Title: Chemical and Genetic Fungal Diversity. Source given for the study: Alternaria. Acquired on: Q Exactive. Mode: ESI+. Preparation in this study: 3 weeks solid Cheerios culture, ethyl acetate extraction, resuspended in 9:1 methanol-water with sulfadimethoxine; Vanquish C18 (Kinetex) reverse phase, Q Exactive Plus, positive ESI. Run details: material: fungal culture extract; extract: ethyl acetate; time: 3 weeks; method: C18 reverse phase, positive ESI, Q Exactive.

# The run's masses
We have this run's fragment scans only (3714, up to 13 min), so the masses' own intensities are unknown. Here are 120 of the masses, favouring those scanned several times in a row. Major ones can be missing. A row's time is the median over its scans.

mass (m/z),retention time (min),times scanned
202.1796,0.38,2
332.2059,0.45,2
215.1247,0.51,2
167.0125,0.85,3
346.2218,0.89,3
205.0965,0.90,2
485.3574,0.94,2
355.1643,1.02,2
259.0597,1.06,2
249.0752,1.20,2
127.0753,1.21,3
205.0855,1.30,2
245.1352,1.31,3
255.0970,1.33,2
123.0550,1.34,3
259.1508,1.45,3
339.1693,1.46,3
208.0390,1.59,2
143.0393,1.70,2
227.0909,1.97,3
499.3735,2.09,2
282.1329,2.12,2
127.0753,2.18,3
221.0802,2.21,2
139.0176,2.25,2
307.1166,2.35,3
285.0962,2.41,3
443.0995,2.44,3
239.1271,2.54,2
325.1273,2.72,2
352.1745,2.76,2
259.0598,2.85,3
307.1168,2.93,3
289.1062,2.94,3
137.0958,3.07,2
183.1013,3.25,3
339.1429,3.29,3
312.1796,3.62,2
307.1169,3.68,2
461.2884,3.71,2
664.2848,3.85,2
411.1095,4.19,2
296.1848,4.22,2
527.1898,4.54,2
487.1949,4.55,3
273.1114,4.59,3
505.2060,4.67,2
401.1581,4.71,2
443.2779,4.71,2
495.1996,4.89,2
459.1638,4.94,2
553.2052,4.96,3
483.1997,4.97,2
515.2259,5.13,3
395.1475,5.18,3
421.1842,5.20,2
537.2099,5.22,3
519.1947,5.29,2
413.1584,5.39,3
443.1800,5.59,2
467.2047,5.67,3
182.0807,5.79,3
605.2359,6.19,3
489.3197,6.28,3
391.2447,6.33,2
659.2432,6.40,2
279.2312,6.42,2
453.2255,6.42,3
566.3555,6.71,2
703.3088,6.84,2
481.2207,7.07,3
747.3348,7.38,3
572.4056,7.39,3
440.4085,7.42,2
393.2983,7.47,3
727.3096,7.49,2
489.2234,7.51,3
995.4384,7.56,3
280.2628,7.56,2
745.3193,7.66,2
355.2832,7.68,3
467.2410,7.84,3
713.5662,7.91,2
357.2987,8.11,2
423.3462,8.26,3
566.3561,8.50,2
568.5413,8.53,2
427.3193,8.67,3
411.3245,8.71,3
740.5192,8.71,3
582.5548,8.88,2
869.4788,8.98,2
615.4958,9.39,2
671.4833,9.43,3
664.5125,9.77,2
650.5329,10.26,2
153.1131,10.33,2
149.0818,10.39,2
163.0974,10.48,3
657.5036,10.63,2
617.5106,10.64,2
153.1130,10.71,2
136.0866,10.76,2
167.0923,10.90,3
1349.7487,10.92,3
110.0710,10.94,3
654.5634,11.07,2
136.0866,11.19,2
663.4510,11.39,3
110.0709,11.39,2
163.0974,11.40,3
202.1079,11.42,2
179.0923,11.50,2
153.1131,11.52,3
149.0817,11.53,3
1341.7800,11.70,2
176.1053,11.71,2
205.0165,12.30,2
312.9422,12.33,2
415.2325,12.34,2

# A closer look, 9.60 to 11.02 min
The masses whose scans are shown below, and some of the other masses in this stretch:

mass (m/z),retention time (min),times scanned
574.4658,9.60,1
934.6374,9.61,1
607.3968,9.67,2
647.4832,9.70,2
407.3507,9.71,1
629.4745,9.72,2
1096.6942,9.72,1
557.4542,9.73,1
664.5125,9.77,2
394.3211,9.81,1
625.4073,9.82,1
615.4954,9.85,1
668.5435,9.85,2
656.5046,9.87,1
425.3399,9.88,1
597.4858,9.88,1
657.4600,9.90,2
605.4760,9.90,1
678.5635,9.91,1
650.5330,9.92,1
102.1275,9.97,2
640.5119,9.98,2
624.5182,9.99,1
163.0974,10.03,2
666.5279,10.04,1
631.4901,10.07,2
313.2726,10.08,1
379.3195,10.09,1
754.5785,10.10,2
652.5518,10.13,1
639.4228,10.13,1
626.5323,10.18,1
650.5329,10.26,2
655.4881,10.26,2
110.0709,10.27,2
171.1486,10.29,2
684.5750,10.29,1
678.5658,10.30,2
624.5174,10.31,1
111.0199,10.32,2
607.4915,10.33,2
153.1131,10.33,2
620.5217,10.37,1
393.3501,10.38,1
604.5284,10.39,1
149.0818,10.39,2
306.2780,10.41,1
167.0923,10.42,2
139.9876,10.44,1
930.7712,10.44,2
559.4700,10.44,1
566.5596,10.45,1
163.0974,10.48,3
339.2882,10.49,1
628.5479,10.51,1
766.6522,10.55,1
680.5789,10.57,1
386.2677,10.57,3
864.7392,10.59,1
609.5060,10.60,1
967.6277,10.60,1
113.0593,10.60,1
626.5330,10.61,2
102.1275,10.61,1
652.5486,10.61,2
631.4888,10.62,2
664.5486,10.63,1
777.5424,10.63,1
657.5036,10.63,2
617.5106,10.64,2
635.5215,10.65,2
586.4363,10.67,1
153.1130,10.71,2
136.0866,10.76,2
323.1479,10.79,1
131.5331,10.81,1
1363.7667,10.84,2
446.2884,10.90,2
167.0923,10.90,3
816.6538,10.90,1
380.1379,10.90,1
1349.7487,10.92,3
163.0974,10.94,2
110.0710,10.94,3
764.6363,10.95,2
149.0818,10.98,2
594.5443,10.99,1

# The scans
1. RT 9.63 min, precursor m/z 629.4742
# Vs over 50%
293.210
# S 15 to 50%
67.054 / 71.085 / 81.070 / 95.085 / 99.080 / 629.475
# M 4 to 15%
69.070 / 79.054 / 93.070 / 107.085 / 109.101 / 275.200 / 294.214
Ion formula probably C39H65O6+. This scan alone may not settle the call.
Peak assignments:
  67.054: C5H7+
  69.070: C5H9+
  71.085: C5H11+
  79.054: C6H7+
  81.070: C6H9+
  93.070: C7H9+
  95.085: C7H11+
  99.080: C6H11O+
  107.085: C8H11+
  109.101: C8H13+
  275.200: C18H27O2+
  293.210: C18H29O3+
  629.475: C39H65O6+ precursor

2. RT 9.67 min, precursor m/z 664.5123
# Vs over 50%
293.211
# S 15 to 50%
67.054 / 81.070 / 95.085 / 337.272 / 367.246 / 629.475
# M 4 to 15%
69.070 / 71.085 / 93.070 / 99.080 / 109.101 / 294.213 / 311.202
Likely formula C39H66O7 ([M+NH4]+, ion C39H70NO7+). This scan alone may not settle the call.
Peak assignments:
  67.054: C5H7+
  69.070: C5H9+
  71.085: C5H11+
  81.070: C6H9+
  93.070: C7H9+
  95.085: C7H11+
  99.080: C6H11O+
  109.101: C8H13+
  293.211: C18H29O3+
  337.272: C21H37O3+
  367.246: C21H35O5+
  629.475: C39H65O6+ (H2O + NH3 lost)

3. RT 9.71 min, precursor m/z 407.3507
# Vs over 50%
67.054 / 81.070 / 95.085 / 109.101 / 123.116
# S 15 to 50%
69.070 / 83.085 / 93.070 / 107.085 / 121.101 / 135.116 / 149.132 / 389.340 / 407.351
Ion formula C26H47O3+; adduct and structure open.
Peak assignments:
  67.054: C5H7+
  69.070: C5H9+
  81.070: C6H9+
  83.085: C6H11+
  93.070: C7H9+
  95.085: C7H11+
  107.085: C8H11+
  109.101: C8H13+
  121.101: C9H13+
  123.116: C9H15+
  135.116: C10H15+
  149.132: C11H17+
  389.340: C26H45O2+ (H2O lost)
  407.351: C26H47O3+ precursor

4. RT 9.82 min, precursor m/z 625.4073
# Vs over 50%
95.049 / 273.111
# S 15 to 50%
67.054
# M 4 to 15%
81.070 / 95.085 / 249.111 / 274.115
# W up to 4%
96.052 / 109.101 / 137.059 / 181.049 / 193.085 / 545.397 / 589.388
Ion formula probably C38H57O7+.
Peak assignments:
  67.054: C5H7+
  81.070: C6H9+
  95.049: C6H7O+
  95.085: C7H11+
  249.111: C14H17O4+
  273.111: C16H17O4+

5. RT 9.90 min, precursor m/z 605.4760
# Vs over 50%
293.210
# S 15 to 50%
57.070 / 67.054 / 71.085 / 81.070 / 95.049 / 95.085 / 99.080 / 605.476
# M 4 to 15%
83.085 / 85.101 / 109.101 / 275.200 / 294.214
Ion formula probably C37H65O6+.
Peak assignments:
  57.070: C4H9+
  67.054: C5H7+
  71.085: C5H11+
  81.070: C6H9+
  83.085: C6H11+
  85.101: C6H13+
  95.049: C6H7O+
  95.085: C7H11+
  99.080: C6H11O+
  109.101: C8H13+
  275.200: C18H27O2+
  293.210: C18H29O3+
  605.476: C37H65O6+ precursor

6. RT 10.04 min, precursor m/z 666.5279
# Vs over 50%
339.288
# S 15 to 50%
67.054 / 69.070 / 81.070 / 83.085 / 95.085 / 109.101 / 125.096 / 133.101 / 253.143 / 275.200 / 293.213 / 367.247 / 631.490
Ion formula C39H72NO7+; adduct and structure open.
Peak assignments:
  67.054: C5H7+
  69.070: C5H9+
  81.070: C6H9+
  83.085: C6H11+
  95.085: C7H11+
  109.101: C8H13+
  125.096: C8H13O+
  133.101: C10H13+
  253.143: C14H21O4+
  275.200: C18H27O2+
  293.213: C21H27N+•
  339.288: C21H39O3+
  367.247: C21H35O5+
  631.490: C39H67O6+ (H2O + NH3 lost)

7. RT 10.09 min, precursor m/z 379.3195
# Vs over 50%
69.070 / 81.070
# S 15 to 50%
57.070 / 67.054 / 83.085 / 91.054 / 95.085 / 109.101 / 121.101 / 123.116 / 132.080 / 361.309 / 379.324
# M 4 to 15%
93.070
Tentatively the lipid FA 24:3;O (C24H42O3, [M+H]+).
Peak assignments:
  57.070: C4H9+
  67.054: C5H7+
  69.070: C5H9+
  81.070: C6H9+
  83.085: C6H11+
  91.054: C7H7+
  93.070: C7H9+
  95.085: C7H11+
  109.101: C8H13+
  121.101: C9H13+
  123.116: C9H15+
  361.309: C24H41O2+ (H2O lost)
  379.324: C24H43O3+ precursor

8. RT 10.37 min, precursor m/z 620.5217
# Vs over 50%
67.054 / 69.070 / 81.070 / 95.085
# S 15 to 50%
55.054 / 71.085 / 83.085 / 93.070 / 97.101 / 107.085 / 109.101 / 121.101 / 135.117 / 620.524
Likely formula C38H66O5 ([M+NH4]+, ion C38H70NO5+).
Peak assignments:
  55.054: C4H7+
  67.054: C5H7+
  69.070: C5H9+
  71.085: C5H11+
  81.070: C6H9+
  83.085: C6H11+
  93.070: C7H9+
  95.085: C7H11+
  97.101: C7H13+
  107.085: C8H11+
  109.101: C8H13+
  121.101: C9H13+
  135.117: C10H15+
  620.524: C38H70NO5+ precursor

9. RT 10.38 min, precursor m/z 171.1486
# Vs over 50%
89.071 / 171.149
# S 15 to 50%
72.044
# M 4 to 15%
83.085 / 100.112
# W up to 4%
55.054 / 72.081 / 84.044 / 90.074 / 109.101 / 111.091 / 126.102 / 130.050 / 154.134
Likely formula C9H18N2O ([M+H]+, ion C9H19N2O+).
Candidates for C9H18N2O [M+H]+, with the chance of each:
  3-Cyclohexyl-1,1-dimethylurea, CN(C)C(=O)NC1CCCCC1, p=0.28
  none of these, p=0.72
Peak assignments:
  72.044: C3H6NO+ (C6H13N lost)
  83.085: C6H11+ (C3H8N2O lost)
  89.071: C3H9N2O+ (C6H10 lost)
  100.112: C6H14N+ (C3H5NO lost)
  171.149: C9H19N2O+ precursor

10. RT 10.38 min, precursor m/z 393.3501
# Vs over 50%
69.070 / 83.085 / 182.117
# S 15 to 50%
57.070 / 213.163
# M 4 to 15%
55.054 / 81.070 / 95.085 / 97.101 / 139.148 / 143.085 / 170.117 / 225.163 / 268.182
Ion formula probably C29H45+.
Peak assignments:
  55.054: C4H7+
  57.070: C4H9+
  69.070: C5H9+
  81.070: C6H9+
  83.085: C6H11+
  95.085: C7H11+
  97.101: C7H13+
  139.148: C10H19+
  143.085: C11H11+
  213.163: C16H21+
  225.163: C17H21+

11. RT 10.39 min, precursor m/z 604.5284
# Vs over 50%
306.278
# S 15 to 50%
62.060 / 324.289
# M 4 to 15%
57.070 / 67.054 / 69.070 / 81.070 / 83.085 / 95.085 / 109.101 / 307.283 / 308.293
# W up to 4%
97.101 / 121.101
Ion formula probably C38H70NO4+. This scan alone may not settle the call.
Peak assignments:
  57.070: C4H9+
  62.060: C2H8NO+
  67.054: C5H7+
  69.070: C5H9+
  81.070: C6H9+
  83.085: C6H11+
  95.085: C7H11+
  109.101: C8H13+
  306.278: C20H36NO+
  308.293: C20H38NO+
  324.289: C20H38NO2+

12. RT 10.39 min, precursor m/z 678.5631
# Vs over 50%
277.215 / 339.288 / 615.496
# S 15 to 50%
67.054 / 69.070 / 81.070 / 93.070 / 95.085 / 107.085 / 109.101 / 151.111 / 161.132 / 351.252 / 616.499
Ion formula probably C41H76NO6+.
Peak assignments:
  67.054: C5H7+
  69.070: C5H9+
  81.070: C6H9+
  93.070: C7H9+
  95.085: C7H11+
  107.085: C8H11+
  109.101: C8H13+
  151.111: C10H15O+
  161.132: C12H17+
  277.215: C18H29O2+
  339.288: C21H39O3+
  351.252: C21H35O4+
  615.496: C39H67O5+

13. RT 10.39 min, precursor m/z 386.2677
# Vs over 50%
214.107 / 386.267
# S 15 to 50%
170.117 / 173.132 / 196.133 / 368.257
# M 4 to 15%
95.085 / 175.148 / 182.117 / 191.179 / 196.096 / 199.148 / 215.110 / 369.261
Likely formula C24H35NO3 ([M+H]+, ion C24H36NO3+).
Peak assignments:
  95.085: C7H11+
  170.117: C9H16NO2+
  173.132: C13H17+
  175.148: C13H19+
  182.117: C10H16NO2+
  191.179: C14H23+
  196.096: C10H14NO3+
  196.133: C11H18NO2+
  199.148: C15H19+
  368.257: C24H34NO2+ (H2O lost)
  386.267: C24H36NO3+ precursor

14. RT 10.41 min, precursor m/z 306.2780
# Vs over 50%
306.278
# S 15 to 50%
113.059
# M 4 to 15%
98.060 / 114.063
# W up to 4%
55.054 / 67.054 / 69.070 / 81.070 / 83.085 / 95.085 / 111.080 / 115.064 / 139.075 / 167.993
Ion formula C20H36NO+; adduct and structure open. Possibly formed in the source.

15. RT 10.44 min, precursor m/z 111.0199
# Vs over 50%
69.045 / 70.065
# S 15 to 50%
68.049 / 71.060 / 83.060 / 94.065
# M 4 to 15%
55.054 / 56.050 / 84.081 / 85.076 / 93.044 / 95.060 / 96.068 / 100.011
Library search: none. No confident formula.

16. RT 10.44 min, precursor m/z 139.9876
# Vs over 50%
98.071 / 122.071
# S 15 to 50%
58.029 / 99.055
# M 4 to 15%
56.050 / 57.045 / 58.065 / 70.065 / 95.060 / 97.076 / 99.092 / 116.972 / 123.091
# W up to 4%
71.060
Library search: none. No confident formula.

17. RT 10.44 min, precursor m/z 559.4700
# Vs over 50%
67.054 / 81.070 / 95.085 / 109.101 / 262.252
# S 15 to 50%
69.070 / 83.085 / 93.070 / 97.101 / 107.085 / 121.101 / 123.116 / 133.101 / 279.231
Ion formula probably C36H63O4+.
Peak assignments:
  67.054: C5H7+
  69.070: C5H9+
  81.070: C6H9+
  83.085: C6H11+
  93.070: C7H9+
  95.085: C7H11+
  97.101: C7H13+
  107.085: C8H11+
  109.101: C8H13+
  121.101: C9H13+
  123.116: C9H15+
  133.101: C10H13+
  279.231: C18H31O2+

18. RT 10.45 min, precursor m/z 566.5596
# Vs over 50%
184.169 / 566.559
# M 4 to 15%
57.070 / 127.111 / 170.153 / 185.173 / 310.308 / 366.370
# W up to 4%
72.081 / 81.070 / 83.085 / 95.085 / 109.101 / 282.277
Likely formula C35H71N3O2 ([M+H]+, ion C35H72N3O2+).
Candidates for C35H71N3O2 [M+H]+, with the chance of each:
  CCCCCCCCCCCCCCCCCCCC(=O)NCCCCNCCCNC(=O)CCCCCCC (in silico), p=0.14
  none of these, p=0.86
Peak assignments:
  57.070: C4H9+
  127.111: C8H15O+
  170.153: C10H20NO+
  184.169: C11H22NO+
  566.559: C35H72N3O2+ precursor

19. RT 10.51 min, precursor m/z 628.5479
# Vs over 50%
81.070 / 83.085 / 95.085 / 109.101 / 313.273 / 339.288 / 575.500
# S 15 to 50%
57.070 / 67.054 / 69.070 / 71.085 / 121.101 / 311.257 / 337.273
Likely formula C37H70O6 ([M+NH4]+, ion C37H74NO6+).
Peak assignments:
  57.070: C4H9+
  67.054: C5H7+
  69.070: C5H9+
  71.085: C5H11+
  81.070: C6H9+
  83.085: C6H11+
  95.085: C7H11+
  109.101: C8H13+
  121.101: C9H13+
  311.257: C19H35O3+
  313.273: C19H37O3+
  337.273: C21H37O3+
  339.288: C21H39O3+
  575.500: C37H67O4+ (2 H2O + NH3 lost)

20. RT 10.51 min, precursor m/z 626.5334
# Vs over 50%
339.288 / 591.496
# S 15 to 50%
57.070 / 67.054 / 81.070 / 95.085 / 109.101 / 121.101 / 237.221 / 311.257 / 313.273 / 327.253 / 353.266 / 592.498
Ion formula probably C37H72NO6+.
Peak assignments:
  57.070: C4H9+
  67.054: C5H7+
  81.070: C6H9+
  95.085: C7H11+
  109.101: C8H13+
  121.101: C9H13+
  237.221: C16H29O+
  311.257: C19H35O3+
  313.273: C19H37O3+
  327.253: C19H35O4+
  339.288: C21H39O3+
  591.496: C37H67O5+ (H2O + NH3 lost)

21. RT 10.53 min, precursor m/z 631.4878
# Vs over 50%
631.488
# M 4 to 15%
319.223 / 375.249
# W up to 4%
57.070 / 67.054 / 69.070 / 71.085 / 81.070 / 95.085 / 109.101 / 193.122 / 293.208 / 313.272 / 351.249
Ion formula probably C37H68NaO6+.
Peak assignments:
  57.070: C4H9+
  67.054: C5H7+
  69.070: C5H9+
  71.085: C5H11+
  81.070: C6H9+
  95.085: C7H11+
  109.101: C8H13+
  193.122: C12H17O2+
  293.208: C16H30NaO3+
  313.272: C19H37O3+
  319.223: C18H32NaO3+
  351.249: C19H36NaO4+
  375.249: C21H36NaO4+
  631.488: C37H68NaO6+ precursor

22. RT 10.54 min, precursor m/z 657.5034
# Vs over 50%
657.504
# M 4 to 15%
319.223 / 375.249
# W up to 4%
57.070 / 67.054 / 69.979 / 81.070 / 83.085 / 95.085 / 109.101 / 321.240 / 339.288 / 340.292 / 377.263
Ion formula probably C39H70NaO6+.
Peak assignments:
  57.070: C4H9+
  67.054: C5H7+
  81.070: C6H9+
  83.085: C6H11+
  95.085: C7H11+
  109.101: C8H13+
  319.223: C18H32NaO3+
  321.240: C18H34NaO3+
  339.288: C21H39O3+
  375.249: C21H36NaO4+
  657.504: C39H70NaO6+ precursor

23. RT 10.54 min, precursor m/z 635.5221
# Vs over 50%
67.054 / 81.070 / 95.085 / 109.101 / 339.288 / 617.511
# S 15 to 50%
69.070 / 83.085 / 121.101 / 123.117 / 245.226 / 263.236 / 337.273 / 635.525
Ion formula probably C39H71O6+.
Peak assignments:
  67.054: C5H7+
  69.070: C5H9+
  81.070: C6H9+
  83.085: C6H11+
  95.085: C7H11+
  109.101: C8H13+
  121.101: C9H13+
  123.117: C9H15+
  245.226: C18H29+
  263.236: C18H31O+
  337.273: C21H37O3+
  339.288: C21H39O3+
  617.511: C39H69O5+ (H2O lost)
  635.525: C39H71O6+ precursor

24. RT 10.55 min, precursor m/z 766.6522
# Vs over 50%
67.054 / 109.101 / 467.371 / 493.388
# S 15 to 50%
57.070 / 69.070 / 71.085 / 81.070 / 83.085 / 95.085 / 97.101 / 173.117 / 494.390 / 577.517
Ion formula probably C46H88NO7+.
Peak assignments:
  57.070: C4H9+
  67.054: C5H7+
  69.070: C5H9+
  71.085: C5H11+
  81.070: C6H9+
  83.085: C6H11+
  95.085: C7H11+
  97.101: C7H13+
  109.101: C8H13+
  173.117: C9H17O3+
  467.371: C28H51O5+
  493.388: C30H53O5+
  577.517: C37H69O4+

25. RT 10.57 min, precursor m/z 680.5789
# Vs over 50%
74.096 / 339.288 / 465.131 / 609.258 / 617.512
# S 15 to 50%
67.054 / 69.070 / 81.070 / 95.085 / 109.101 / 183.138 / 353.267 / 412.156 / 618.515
Ion formula C41H78NO6+; adduct and structure open. This scan alone may not settle the call.
Peak assignments:
  67.054: C5H7+
  69.070: C5H9+
  81.070: C6H9+
  95.085: C7H11+
  109.101: C8H13+
  183.138: C11H19O2+
  339.288: C21H39O3+
  353.267: C21H37O4+
  617.512: C39H69O5+

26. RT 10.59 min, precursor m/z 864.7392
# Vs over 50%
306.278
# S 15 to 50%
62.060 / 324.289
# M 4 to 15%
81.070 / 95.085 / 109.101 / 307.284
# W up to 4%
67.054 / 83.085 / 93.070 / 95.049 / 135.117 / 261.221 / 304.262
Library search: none. No confident formula. By mass alone: 95.085 C7H11+, 81.070 C6H9+, 62.060 C2H8NO+.

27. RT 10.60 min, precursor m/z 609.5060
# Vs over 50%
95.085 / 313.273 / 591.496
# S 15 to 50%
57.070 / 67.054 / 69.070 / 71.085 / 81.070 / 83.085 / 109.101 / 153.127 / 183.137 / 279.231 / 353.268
Likely formula C37H68O6 ([M+H]+, ion C37H69O6+).
Peak assignments:
  57.070: C4H9+
  67.054: C5H7+
  69.070: C5H9+
  71.085: C5H11+
  81.070: C6H9+
  83.085: C6H11+
  95.085: C7H11+
  109.101: C8H13+
  153.127: C10H17O+
  183.137: C11H19O2+
  279.231: C18H31O2+
  313.273: C19H37O3+
  353.268: C21H37O4+
  591.496: C37H67O5+ (H2O lost)

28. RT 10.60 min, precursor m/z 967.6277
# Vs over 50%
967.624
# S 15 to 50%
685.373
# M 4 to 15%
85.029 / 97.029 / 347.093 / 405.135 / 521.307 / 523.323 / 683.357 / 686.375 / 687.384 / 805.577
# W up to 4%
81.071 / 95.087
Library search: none. No confident formula. Precursor loses C6H10O5 to 805.577.

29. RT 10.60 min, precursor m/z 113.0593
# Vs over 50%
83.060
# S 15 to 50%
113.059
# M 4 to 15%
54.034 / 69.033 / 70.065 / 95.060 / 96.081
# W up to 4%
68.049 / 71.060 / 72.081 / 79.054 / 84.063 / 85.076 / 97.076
Ion formula C6H9O2+; adduct and structure open. Possibly formed in the source. Much of the strong signal is not assigned to this ion.

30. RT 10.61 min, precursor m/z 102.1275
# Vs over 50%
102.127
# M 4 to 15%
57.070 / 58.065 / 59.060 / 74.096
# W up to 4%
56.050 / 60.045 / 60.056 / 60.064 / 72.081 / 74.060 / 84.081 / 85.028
[M+H]+ of C6H15N; best candidate, uncertain: Triethylamine, CCN(CC)CC.
Candidates for C6H15N [M+H]+, with the chance of each:
  Triethylamine, CCN(CC)CC, p=0.61
  N,N-dimethylbutylamine, CCCCN(C)C, p=0.04
  hexylamine, CCCCCCN, p=0.03
  none of these, p=0.32
Peak assignments:
  57.070: C4H9+ (C2H7N lost)
  58.065: C3H8N+ (C3H8 lost)
  72.081: C4H10N+ (C2H6 lost)
  74.096: C4H12N+ (C2H4 lost)
  102.127: C6H16N+ precursor

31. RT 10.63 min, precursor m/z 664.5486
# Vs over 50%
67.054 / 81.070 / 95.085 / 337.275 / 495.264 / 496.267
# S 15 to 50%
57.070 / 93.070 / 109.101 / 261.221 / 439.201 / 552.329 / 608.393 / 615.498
Ion formula C40H74NO6+; adduct and structure open.
Peak assignments:
  57.070: C4H9+
  67.054: C5H7+
  81.070: C6H9+
  93.070: C7H9+
  95.085: C7H11+
  109.101: C8H13+
  261.221: C18H29O+
  337.275: C24H35N+•
  615.498: C39H67O5+

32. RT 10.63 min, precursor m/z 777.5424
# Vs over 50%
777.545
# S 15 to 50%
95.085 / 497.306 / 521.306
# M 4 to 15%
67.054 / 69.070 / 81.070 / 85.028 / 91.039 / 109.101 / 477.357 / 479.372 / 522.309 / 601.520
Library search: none. No confident formula. By mass alone: 109.101 C8H13+, 95.085 C7H11+, 91.039 C3H7O3+, 85.028 C4H5O2+, 81.070 C6H9+, 69.070 C5H9+, 67.054 C5H7+.

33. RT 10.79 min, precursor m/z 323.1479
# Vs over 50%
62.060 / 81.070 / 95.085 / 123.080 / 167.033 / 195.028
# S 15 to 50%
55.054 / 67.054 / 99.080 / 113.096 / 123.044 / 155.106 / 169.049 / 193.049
[M+H]+ of C17H22O6; best candidate, uncertain: COC1CCCC(C)OC(=O)Cc2cc(O)cc(O)c2C(=O)C1.
Candidates for C17H22O6 [M+H]+, with the chance of each:
  COC1CCCC(C)OC(=O)Cc2cc(O)cc(O)c2C(=O)C1, p=0.56
  COC1CCC(=O)c2c(O)cc(O)cc2CC(=O)OC(C)CC1, p=0.05
  none of these, p=0.39
Peak assignments:
  55.054: C4H7+
  67.054: C5H7+
  81.070: C6H9+
  95.085: C7H11+
  99.080: C6H11O+
  113.096: C7H13O+
  123.044: C7H7O2+
  123.080: C8H11O+
  155.106: C9H15O2+
  167.033: C8H7O4+
  169.049: C8H9O4+
  193.049: C10H9O4+
  195.028: C9H7O5+

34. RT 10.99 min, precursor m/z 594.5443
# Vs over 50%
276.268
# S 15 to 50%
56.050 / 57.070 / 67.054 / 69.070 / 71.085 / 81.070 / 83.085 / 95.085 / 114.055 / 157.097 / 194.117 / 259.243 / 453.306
Likely the lipid Cer 37:2;O3 (C37H71NO4, [M+H]+).
Peak assignments:
  56.050: C3H6N+
  57.070: C4H9+
  67.054: C5H7+
  69.070: C5H9+
  71.085: C5H11+
  81.070: C6H9+
  83.085: C6H11+
  95.085: C7H11+
  114.055: C5H8NO2+
  194.117: C11H16NO2+
  276.268: C19H34N+

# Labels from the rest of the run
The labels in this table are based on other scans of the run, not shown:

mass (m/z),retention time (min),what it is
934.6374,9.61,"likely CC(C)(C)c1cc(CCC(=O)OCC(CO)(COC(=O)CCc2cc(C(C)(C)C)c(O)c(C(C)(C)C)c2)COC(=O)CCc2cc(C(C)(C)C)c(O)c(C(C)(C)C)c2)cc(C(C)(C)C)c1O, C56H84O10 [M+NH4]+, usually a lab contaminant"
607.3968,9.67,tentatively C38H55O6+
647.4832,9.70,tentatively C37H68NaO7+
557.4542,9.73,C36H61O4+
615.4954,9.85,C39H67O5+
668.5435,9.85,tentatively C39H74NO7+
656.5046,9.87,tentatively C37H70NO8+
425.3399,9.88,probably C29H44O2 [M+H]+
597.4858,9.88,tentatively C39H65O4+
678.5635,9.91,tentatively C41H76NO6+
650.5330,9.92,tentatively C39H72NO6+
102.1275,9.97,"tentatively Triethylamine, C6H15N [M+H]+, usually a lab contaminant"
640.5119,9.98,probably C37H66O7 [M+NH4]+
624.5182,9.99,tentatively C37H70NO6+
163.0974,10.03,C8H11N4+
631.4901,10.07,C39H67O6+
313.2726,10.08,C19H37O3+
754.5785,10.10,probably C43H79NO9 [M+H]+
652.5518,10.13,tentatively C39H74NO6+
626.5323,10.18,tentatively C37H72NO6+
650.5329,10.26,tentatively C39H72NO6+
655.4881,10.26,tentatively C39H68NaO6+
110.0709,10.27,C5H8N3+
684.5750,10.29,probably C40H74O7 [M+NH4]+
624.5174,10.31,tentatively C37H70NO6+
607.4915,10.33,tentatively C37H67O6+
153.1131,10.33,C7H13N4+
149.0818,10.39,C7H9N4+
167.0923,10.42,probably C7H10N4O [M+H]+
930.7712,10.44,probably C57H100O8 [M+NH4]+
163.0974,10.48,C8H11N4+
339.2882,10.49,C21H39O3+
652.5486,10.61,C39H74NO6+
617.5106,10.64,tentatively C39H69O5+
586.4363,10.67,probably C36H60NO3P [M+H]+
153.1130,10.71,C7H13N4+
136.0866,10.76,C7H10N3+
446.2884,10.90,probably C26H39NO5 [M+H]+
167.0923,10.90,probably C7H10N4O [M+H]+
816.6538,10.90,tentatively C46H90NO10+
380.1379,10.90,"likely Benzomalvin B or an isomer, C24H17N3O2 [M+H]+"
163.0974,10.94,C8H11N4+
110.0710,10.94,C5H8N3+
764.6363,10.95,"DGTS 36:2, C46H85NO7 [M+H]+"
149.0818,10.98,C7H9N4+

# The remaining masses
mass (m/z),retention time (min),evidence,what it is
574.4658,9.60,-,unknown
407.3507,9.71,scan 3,C26H47O3+
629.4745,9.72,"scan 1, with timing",probably [M+H-H2O]+ of the molecule that gives 664.5125 (C39H66O7)
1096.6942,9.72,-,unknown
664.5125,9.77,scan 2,probably C39H66O7 [M+NH4]+
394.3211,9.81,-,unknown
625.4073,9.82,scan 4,tentatively C38H57O7+
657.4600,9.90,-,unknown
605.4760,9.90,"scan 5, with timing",probably [M+H-H2O]+ of the molecule that gives 640.5119 (C37H66O7)
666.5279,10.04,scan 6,C39H72NO7+
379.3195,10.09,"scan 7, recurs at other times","tentatively FA 24:3;O, C24H42O3 [M+H]+ (perhaps background, or a peak's tail)"
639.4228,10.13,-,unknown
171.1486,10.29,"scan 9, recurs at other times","probably C9H18N2O [M+H]+ (perhaps background, or a peak's tail)"
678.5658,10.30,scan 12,tentatively C41H76NO6+
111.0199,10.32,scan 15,unknown
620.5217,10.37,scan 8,probably C38H66O5 [M+NH4]+
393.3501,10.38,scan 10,tentatively C29H45+
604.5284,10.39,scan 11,tentatively C38H70NO4+
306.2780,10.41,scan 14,probably C20H36NO+
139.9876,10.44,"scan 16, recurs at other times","unknown (perhaps background, or a peak's tail)"
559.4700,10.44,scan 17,tentatively C36H63O4+
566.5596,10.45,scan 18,probably C35H71N3O2 [M+H]+
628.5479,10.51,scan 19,probably C37H70O6 [M+NH4]+
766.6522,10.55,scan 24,tentatively C46H88NO7+
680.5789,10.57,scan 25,probably C41H78NO6+
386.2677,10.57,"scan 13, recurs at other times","probably C24H35NO3 [M+H]+ (perhaps background, or a peak's tail)"
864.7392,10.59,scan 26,unknown
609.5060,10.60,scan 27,probably C37H68O6 [M+H]+
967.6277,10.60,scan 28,unknown
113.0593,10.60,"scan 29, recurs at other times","probably C6H9O2+ (the spectrum may be mixed) (perhaps background, or a peak's tail)"
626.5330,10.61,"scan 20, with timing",probably [M+NH4]+ of the molecule that gives 609.5060 (C37H68O6)
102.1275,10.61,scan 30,"tentatively Triethylamine, C6H15N [M+H]+, usually a lab contaminant"
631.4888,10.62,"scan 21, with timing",probably [M+Na]+ of the molecule that gives 609.5060 (C37H68O6)
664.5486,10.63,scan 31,C40H74NO6+
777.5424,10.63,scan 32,unknown
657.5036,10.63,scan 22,tentatively C39H70NaO6+
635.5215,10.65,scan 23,tentatively C39H71O6+
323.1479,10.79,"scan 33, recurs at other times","tentatively COC1CCCC(C)OC(=O)Cc2cc(O)cc(O)c2C(=O)C1, C17H22O6 [M+H]+ (perhaps background, or a peak's tail)"
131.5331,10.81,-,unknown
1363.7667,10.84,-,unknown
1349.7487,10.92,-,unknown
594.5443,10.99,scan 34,"likely Cer 37:2;O3, C37H71NO4 [M+H]+"

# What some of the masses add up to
- At 9.77 min, 2 masses probably come from one molecule, C39H66O7: 664.5125 [M+NH4]+ and 629.4745 [M+H-H2O]+.
- At 9.98 min, 2 masses probably come from one molecule, C37H66O7: 640.5119 [M+NH4]+ and 605.4760 [M+H-H2O]+.
- At 10.60 min, 3 masses probably come from one molecule, C37H68O6: 609.5060 [M+H]+, 631.4888 [M+Na]+ and 626.5330 [M+NH4]+.